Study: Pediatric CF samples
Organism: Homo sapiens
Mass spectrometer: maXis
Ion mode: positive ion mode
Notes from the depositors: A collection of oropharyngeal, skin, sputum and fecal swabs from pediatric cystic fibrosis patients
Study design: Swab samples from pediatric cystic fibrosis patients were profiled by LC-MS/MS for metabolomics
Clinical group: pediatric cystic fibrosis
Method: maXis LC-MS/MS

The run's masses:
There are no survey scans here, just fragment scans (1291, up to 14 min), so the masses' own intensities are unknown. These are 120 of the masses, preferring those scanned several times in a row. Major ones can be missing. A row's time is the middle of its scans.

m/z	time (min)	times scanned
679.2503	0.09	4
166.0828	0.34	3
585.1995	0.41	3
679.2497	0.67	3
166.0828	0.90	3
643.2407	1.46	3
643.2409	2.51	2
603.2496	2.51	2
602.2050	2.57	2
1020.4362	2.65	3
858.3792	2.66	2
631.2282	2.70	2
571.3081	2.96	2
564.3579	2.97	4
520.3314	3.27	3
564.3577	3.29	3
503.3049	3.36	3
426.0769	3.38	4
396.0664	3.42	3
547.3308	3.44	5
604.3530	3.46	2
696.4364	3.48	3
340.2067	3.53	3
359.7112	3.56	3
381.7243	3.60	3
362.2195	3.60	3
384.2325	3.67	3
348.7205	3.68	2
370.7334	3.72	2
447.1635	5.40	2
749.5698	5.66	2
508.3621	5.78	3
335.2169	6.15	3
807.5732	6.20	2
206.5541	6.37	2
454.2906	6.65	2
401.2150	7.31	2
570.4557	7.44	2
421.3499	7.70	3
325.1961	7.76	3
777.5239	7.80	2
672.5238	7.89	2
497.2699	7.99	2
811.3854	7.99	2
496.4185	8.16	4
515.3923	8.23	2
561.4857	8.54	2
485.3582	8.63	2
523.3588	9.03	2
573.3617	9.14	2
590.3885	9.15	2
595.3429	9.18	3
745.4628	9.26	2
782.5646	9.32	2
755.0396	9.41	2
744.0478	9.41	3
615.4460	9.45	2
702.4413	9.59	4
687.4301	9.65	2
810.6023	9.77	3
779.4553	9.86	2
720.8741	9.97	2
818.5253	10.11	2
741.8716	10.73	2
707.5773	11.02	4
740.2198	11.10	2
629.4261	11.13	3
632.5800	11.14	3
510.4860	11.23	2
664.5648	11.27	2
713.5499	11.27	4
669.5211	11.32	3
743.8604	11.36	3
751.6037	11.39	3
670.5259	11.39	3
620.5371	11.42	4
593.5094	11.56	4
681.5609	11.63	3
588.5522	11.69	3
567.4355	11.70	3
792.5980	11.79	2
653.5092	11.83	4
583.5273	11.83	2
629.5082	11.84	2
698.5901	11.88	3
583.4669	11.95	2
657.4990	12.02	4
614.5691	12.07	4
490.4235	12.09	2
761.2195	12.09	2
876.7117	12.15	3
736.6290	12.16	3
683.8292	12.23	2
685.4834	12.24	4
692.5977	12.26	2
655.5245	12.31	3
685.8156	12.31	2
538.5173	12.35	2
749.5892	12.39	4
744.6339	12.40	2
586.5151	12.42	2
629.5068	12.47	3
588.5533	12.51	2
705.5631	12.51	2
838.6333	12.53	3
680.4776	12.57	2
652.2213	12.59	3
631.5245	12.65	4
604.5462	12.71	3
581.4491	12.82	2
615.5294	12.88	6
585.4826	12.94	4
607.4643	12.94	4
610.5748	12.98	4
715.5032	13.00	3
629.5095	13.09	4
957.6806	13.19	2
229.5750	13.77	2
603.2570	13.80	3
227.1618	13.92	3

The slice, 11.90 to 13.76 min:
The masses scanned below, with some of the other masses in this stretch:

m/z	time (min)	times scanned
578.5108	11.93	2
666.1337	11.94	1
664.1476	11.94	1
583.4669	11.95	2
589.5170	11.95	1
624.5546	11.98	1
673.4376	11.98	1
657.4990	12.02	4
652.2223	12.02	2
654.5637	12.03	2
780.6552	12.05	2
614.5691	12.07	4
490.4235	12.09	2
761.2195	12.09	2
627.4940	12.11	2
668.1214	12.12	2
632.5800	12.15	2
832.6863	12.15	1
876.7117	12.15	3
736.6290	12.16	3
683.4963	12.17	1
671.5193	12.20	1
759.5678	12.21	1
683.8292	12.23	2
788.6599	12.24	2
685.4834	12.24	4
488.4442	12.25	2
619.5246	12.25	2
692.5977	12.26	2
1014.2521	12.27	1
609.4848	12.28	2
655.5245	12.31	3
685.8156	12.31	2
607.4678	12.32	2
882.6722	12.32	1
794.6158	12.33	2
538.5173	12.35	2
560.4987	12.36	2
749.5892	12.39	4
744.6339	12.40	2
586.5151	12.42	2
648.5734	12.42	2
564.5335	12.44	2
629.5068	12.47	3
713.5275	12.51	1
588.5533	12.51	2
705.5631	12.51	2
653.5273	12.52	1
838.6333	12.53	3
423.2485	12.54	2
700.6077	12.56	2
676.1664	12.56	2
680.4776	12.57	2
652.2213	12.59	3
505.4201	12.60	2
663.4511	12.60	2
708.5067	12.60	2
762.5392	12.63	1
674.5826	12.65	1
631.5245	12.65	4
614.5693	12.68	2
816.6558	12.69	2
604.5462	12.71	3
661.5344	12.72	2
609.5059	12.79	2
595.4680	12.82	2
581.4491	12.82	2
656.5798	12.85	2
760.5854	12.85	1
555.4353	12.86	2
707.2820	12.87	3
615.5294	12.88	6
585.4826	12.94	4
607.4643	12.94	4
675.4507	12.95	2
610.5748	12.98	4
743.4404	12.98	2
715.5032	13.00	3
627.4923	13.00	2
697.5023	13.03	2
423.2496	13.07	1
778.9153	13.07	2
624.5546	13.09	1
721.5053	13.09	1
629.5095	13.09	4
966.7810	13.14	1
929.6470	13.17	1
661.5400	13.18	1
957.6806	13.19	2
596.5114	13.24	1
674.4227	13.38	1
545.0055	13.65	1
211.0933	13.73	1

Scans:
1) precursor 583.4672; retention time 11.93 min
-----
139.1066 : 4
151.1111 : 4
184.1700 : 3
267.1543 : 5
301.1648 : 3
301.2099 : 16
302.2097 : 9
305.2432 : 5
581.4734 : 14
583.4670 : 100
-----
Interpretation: Ion formula probably C38H63O4+. This scan alone may not settle the call.

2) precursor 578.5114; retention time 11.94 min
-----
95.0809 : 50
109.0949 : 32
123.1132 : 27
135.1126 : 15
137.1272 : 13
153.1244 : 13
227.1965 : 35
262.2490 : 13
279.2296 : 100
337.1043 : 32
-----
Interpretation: Ion formula probably C36H68NO4+. This scan alone may not settle the call. Some main peaks are unassigned, so the spectrum may be mixed.

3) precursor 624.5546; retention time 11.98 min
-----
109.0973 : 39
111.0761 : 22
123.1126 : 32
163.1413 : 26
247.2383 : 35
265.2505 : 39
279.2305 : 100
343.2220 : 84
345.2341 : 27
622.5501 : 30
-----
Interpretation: Ion formula probably C38H74NO5+. Some main peaks are unassigned, so the spectrum may be mixed.

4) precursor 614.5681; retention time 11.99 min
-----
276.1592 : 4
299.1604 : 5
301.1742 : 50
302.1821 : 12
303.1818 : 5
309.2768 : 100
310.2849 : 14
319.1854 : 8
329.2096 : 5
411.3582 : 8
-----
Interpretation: Ion formula probably C37H76NO5+.
Peaks:
  309.2768 = C20H37O2+

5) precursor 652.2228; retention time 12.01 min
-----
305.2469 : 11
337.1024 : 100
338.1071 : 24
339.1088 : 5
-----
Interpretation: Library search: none. No formula scored well.

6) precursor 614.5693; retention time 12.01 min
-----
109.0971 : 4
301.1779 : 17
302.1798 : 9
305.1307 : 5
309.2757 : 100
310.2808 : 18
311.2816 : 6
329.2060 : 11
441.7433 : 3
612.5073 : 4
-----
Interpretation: Ion formula probably C37H76NO5+.

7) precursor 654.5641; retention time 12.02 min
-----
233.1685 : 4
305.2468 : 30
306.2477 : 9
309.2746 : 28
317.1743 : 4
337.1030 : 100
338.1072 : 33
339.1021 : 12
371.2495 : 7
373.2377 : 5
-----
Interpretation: Ion formula probably C37H77NNaO6+. This ion alone may not settle the call.

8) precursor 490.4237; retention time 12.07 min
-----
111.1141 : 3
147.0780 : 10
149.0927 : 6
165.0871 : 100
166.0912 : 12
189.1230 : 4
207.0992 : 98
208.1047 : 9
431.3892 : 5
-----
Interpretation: The ion is C31H56NO3+. This scan alone may not settle the call. Some main peaks are unassigned, so the spectrum may be mixed.

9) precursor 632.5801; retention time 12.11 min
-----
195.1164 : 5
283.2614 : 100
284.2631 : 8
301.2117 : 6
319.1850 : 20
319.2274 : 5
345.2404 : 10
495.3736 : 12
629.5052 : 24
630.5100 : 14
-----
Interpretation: [M+NH4]+ of C37H74O6; a weak lead is CCCCCCCCCCCCCCCC(=O)OCCOCCOCCOCCOCCCCCCCCCCCCC or something close to it. Estimated probability 0.51. Likely class: Fatty Acyls. This scan alone may not settle the call.
Candidates for C37H74O6 [M+NH4]+, with the chance of each:
  CCCCCCCCCCCCCCCC(=O)OCCOCCOCCOCCOCCCCCCCCCCCCC (36%)
  not listed (64%)
Peaks:
  283.2614 = C18H35O2+

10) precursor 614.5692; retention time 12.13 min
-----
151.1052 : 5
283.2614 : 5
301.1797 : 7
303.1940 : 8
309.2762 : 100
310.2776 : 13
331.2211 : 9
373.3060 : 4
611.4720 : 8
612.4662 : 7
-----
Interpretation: Ion formula probably C37H76NO5+. This scan alone may not settle the call.

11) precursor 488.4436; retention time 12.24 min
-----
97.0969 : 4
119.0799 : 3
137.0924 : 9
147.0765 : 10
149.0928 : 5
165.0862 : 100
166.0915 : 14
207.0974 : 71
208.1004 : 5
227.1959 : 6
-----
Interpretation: Ion formula probably C32H58NO2+. Some main peaks are unassigned, so the spectrum may be mixed.

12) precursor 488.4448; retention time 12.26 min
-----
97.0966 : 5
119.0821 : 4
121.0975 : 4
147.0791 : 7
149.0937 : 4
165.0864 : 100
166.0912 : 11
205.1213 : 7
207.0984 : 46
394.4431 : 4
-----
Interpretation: Ion formula probably C32H58NO2+. Some main peaks are unassigned, so the spectrum may be mixed.

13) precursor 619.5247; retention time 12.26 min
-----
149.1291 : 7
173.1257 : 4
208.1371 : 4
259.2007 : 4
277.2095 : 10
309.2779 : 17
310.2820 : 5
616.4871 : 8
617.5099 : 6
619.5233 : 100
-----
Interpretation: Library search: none. No formula scored well.

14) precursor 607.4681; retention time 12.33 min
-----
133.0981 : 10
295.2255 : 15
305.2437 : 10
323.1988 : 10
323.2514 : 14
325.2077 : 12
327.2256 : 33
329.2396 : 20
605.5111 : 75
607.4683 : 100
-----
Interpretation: Ion formula probably C38H64NaO4+.

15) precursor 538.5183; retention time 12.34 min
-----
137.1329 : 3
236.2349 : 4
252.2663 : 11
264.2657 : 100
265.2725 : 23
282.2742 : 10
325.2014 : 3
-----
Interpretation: The ion is C34H68NO3+. This scan alone may not settle the call. Some main peaks are unassigned, so the spectrum may be mixed.

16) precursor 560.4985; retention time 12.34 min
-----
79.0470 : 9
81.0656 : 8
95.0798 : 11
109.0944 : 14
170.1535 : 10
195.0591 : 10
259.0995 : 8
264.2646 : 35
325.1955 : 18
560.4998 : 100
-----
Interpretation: Ion formula probably C36H66NO3+. This scan alone may not settle the call.

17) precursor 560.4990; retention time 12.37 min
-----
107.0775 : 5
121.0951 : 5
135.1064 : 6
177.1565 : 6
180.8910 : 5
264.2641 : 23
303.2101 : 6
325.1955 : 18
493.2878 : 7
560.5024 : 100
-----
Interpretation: Ion formula probably C34H67NNaO3+. This ion alone may not settle the call.

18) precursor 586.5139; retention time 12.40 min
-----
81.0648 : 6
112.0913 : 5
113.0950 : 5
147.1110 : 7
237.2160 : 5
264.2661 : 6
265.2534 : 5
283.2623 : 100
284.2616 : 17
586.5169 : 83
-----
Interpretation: Probably Cer 36:2;O2, C36H69NO3, as [M+Na]+. This ion alone may not settle the call. Estimated probability 0.79.
Peaks:
  113.0950 = C7H13O+
  264.2661 = C16H35NNa+
  283.2623 = C18H35O2+
  586.5169 = C36H69NNaO3+ (precursor)

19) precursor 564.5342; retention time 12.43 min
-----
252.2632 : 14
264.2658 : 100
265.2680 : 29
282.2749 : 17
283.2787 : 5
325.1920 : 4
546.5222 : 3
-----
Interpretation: Elutes with scan 18, and the two masses fit one molecule, C36H69NO3, as [M+Na]+ there and [M+H]+ here. That would make the ion C36H70NO3+.

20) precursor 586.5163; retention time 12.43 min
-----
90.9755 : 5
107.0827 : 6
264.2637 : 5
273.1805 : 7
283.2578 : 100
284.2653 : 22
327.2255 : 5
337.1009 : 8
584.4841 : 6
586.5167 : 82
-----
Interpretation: Ion formula probably C36H69NNaO3+. This ion alone may not settle the call. Some main peaks are unassigned, so the spectrum may be mixed.

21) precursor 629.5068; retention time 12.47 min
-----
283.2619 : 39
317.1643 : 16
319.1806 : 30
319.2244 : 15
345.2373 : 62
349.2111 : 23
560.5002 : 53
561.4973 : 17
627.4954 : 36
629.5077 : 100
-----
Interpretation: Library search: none. Candidate ion formulas, none certain: C35H69N2O7+, score 0.22.

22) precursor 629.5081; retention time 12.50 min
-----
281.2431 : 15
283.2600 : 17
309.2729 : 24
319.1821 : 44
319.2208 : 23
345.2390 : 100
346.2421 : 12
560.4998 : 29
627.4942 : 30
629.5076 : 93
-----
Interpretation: Ion formula probably C38H70NaO5+. This ion alone may not settle the call.

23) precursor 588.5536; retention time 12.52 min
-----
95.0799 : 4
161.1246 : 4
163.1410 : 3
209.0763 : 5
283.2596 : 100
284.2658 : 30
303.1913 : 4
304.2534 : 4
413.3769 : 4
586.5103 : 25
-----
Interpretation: Ion formula probably C35H74NO5+. This scan alone may not settle the call. Some main peaks are unassigned, so the spectrum may be mixed.

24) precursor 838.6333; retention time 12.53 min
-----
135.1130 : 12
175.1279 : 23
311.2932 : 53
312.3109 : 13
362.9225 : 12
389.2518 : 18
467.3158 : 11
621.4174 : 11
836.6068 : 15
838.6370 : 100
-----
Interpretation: Ion formula probably C46H89NNaO10+. This ion alone may not settle the call.

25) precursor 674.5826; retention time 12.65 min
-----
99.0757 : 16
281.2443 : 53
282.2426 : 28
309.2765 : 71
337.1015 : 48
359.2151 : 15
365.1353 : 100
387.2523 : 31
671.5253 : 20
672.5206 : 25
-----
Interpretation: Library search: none. No formula scored well.

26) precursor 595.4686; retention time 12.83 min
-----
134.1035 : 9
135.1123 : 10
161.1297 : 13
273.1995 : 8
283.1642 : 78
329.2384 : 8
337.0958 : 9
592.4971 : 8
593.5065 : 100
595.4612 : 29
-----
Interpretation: Ion formula probably C39H63O4+. This scan alone may not settle the call. Some main peaks are unassigned, so the spectrum may be mixed.

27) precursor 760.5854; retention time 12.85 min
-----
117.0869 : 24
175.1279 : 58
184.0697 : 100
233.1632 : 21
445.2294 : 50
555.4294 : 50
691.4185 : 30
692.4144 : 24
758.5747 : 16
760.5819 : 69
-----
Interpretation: Ion formula probably C42H83NO8P+. This scan alone may not settle the call.

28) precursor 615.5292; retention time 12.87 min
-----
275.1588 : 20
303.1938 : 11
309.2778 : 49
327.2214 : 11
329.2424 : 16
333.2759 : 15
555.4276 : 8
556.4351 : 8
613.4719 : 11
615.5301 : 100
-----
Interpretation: Ion formula probably C38H72NaO4+. Estimated probability 0.53.
Peaks:
  309.2778 = C20H37O2+
  329.2424 = C20H34NaO2+
  333.2759 = C20H38NaO2+
  615.5301 = C38H72NaO4+ (precursor)

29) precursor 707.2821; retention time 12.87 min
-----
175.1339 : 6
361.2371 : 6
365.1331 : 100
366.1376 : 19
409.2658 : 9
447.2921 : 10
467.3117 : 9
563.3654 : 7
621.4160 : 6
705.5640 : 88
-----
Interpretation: Ion formula probably C40H44NaO10+. This scan alone may not settle the call.

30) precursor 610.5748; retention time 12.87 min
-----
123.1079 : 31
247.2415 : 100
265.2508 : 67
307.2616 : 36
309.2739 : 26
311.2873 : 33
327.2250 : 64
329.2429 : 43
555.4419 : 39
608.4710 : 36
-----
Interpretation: Ion formula probably C38H76NO4+.

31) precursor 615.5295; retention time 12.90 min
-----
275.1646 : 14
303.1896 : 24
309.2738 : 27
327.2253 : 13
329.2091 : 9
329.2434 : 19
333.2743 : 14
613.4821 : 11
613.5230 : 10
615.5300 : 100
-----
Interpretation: Ion formula probably C38H72NaO4+.

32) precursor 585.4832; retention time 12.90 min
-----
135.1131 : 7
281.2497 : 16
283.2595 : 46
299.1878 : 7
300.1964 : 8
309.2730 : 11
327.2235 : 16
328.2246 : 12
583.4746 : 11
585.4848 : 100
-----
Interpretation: Ion formula probably C36H66NaO4+. This scan alone may not settle the call.

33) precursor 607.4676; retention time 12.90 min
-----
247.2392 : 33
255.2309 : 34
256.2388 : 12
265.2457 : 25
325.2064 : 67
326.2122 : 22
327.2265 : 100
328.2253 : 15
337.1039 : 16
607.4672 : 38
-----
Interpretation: Ion formula probably C38H64NaO4+.

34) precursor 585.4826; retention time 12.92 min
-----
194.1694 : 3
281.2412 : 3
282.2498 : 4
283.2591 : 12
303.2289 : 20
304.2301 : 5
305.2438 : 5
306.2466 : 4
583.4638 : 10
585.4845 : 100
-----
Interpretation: Ion formula probably C36H66NaO4+.

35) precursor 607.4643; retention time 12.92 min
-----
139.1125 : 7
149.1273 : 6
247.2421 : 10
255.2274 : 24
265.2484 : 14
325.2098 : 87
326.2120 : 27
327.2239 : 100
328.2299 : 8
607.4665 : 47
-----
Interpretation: Ion formula probably C38H64NaO4+. This scan alone may not settle the call. Some main peaks are unassigned, so the spectrum may be mixed.

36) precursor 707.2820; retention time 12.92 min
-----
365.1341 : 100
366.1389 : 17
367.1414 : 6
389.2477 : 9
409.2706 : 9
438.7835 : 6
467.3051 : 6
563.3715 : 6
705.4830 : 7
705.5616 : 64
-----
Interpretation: Ion formula probably C40H44NaO10+. This scan alone may not settle the call. Estimated probability 0.69.
Peaks:
  365.1341 = C20H22NaO5+
  389.2477 = C27H33O2+

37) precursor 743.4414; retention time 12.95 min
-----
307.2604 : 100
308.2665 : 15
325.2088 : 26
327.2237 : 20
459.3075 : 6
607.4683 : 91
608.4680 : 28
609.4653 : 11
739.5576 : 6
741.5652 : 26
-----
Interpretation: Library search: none. No formula scored well.

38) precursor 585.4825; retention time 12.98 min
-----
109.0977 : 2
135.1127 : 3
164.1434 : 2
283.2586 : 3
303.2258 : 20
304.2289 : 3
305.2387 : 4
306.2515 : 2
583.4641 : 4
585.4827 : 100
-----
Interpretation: Ion formula probably C36H66NaO4+.

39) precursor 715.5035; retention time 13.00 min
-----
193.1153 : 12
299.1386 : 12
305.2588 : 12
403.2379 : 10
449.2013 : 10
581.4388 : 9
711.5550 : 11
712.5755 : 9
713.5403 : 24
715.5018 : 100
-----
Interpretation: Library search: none. No formula scored well.

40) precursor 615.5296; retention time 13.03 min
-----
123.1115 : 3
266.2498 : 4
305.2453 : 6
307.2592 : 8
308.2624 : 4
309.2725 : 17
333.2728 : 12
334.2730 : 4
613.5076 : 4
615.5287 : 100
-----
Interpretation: Ion formula probably C38H72NaO4+.

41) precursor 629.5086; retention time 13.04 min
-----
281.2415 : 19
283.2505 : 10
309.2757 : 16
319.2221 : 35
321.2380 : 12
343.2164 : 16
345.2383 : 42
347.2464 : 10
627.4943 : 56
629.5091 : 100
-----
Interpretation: Ion formula probably C40H69O5+. This scan alone may not settle the call.

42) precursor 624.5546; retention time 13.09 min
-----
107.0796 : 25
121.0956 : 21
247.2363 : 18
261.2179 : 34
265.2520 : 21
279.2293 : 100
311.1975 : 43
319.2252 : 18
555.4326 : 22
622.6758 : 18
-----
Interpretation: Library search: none. No formula scored well.

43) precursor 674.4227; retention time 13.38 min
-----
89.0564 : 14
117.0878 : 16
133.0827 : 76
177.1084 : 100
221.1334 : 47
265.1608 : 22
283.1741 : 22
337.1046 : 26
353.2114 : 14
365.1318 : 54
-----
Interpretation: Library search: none. No formula scored well.

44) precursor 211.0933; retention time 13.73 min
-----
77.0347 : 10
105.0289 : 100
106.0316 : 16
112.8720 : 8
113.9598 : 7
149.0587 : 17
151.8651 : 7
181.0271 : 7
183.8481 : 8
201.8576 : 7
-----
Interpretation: Ion formula probably C9H16NaO4+. This spectrum alone may not be enough to confirm it. Some main peaks are unassigned, so the spectrum may be mixed.

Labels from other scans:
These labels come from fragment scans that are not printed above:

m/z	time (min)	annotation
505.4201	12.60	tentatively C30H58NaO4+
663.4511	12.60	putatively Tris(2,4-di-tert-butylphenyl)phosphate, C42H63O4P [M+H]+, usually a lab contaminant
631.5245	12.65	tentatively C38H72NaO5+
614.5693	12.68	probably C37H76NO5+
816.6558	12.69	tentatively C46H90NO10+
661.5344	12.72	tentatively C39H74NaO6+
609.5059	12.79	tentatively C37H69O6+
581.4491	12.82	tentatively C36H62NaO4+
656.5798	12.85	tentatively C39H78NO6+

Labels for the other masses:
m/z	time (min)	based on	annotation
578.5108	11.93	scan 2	tentatively C36H68NO4+ (the spectrum may be mixed)
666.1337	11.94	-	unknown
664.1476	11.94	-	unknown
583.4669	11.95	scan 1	tentatively C38H63O4+
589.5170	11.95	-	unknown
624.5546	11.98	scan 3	tentatively C38H74NO5+ (the spectrum may be mixed)
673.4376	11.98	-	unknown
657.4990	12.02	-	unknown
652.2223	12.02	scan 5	unknown
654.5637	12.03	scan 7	tentatively C37H77NNaO6+
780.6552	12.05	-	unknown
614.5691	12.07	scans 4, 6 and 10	tentatively C37H76NO5+
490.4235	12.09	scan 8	probably C31H56NO3+ (the spectrum may be mixed)
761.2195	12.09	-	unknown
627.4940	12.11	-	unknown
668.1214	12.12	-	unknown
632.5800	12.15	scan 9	tentatively CCCCCCCCCCCCCCCC(=O)OCCOCCOCCOCCOCCCCCCCCCCCCC or an isomer, C37H74O6 [M+NH4]+, usually a lab contaminant
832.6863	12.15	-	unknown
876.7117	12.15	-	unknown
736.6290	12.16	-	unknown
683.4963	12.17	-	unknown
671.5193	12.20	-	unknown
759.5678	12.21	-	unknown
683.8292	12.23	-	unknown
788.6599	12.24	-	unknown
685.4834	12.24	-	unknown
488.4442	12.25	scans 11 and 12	tentatively C32H58NO2+ (the spectrum may be mixed)
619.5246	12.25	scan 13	unknown
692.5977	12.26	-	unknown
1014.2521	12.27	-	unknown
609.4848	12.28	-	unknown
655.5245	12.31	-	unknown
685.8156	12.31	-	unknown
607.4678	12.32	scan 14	tentatively C38H64NaO4+
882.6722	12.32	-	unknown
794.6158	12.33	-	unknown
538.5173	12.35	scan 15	probably C34H68NO3+ (the spectrum may be mixed)
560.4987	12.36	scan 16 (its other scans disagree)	tentatively C36H66NO3+
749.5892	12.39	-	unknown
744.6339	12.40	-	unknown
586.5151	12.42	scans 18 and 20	likely Cer 36:2;O2, C36H69NO3 [M+Na]+
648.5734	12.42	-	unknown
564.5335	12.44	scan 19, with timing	probably [M+H]+ of the molecule that gives 586.5151 (likely Cer 36:2;O2)
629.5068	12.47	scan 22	tentatively C38H70NaO5+
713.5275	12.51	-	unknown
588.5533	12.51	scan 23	tentatively C35H74NO5+ (the spectrum may be mixed)
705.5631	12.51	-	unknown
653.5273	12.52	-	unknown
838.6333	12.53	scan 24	tentatively C46H89NNaO10+
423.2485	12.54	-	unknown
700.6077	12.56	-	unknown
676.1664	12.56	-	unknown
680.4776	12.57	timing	probably [M+NH4]+ of the molecule that gives 663.4511 (putatively Tris(2,4-di-tert-butylphenyl)phosphate), usually a lab contaminant
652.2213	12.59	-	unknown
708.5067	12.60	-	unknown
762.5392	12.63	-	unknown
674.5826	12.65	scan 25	unknown
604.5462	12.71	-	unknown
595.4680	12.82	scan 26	tentatively C39H63O4+ (the spectrum may be mixed)
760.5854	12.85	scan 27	tentatively C42H83NO8P+
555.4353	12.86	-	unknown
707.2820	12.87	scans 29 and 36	tentatively C40H44NaO10+
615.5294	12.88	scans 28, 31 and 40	tentatively C38H72NaO4+
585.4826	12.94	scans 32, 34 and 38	tentatively C36H66NaO4+
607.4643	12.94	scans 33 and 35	tentatively C38H64NaO4+
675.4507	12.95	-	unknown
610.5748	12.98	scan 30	tentatively C38H76NO4+
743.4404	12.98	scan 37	unknown
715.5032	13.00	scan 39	unknown
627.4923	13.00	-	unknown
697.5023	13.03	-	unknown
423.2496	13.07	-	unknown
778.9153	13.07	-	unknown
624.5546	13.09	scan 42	unknown
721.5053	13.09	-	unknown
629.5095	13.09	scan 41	tentatively C40H69O5+
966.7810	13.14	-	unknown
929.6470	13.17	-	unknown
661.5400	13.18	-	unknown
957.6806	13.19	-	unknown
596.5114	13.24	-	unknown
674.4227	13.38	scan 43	unknown
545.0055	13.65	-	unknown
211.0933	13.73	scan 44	tentatively C9H16NaO4+ (the spectrum may be mixed)

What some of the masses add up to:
- At 12.42 min, 2 masses probably come from one molecule, likely Cer 36:2;O2 (C36H69NO3): 586.5151 [M+Na]+ and 564.5335 [M+H]+.
- At 12.60 min, 2 masses probably come from one molecule, putatively Tris(2,4-di-tert-butylphenyl)phosphate (C42H63O4P), usually a lab contaminant: 663.4511 [M+H]+ and 680.4776 [M+NH4]+.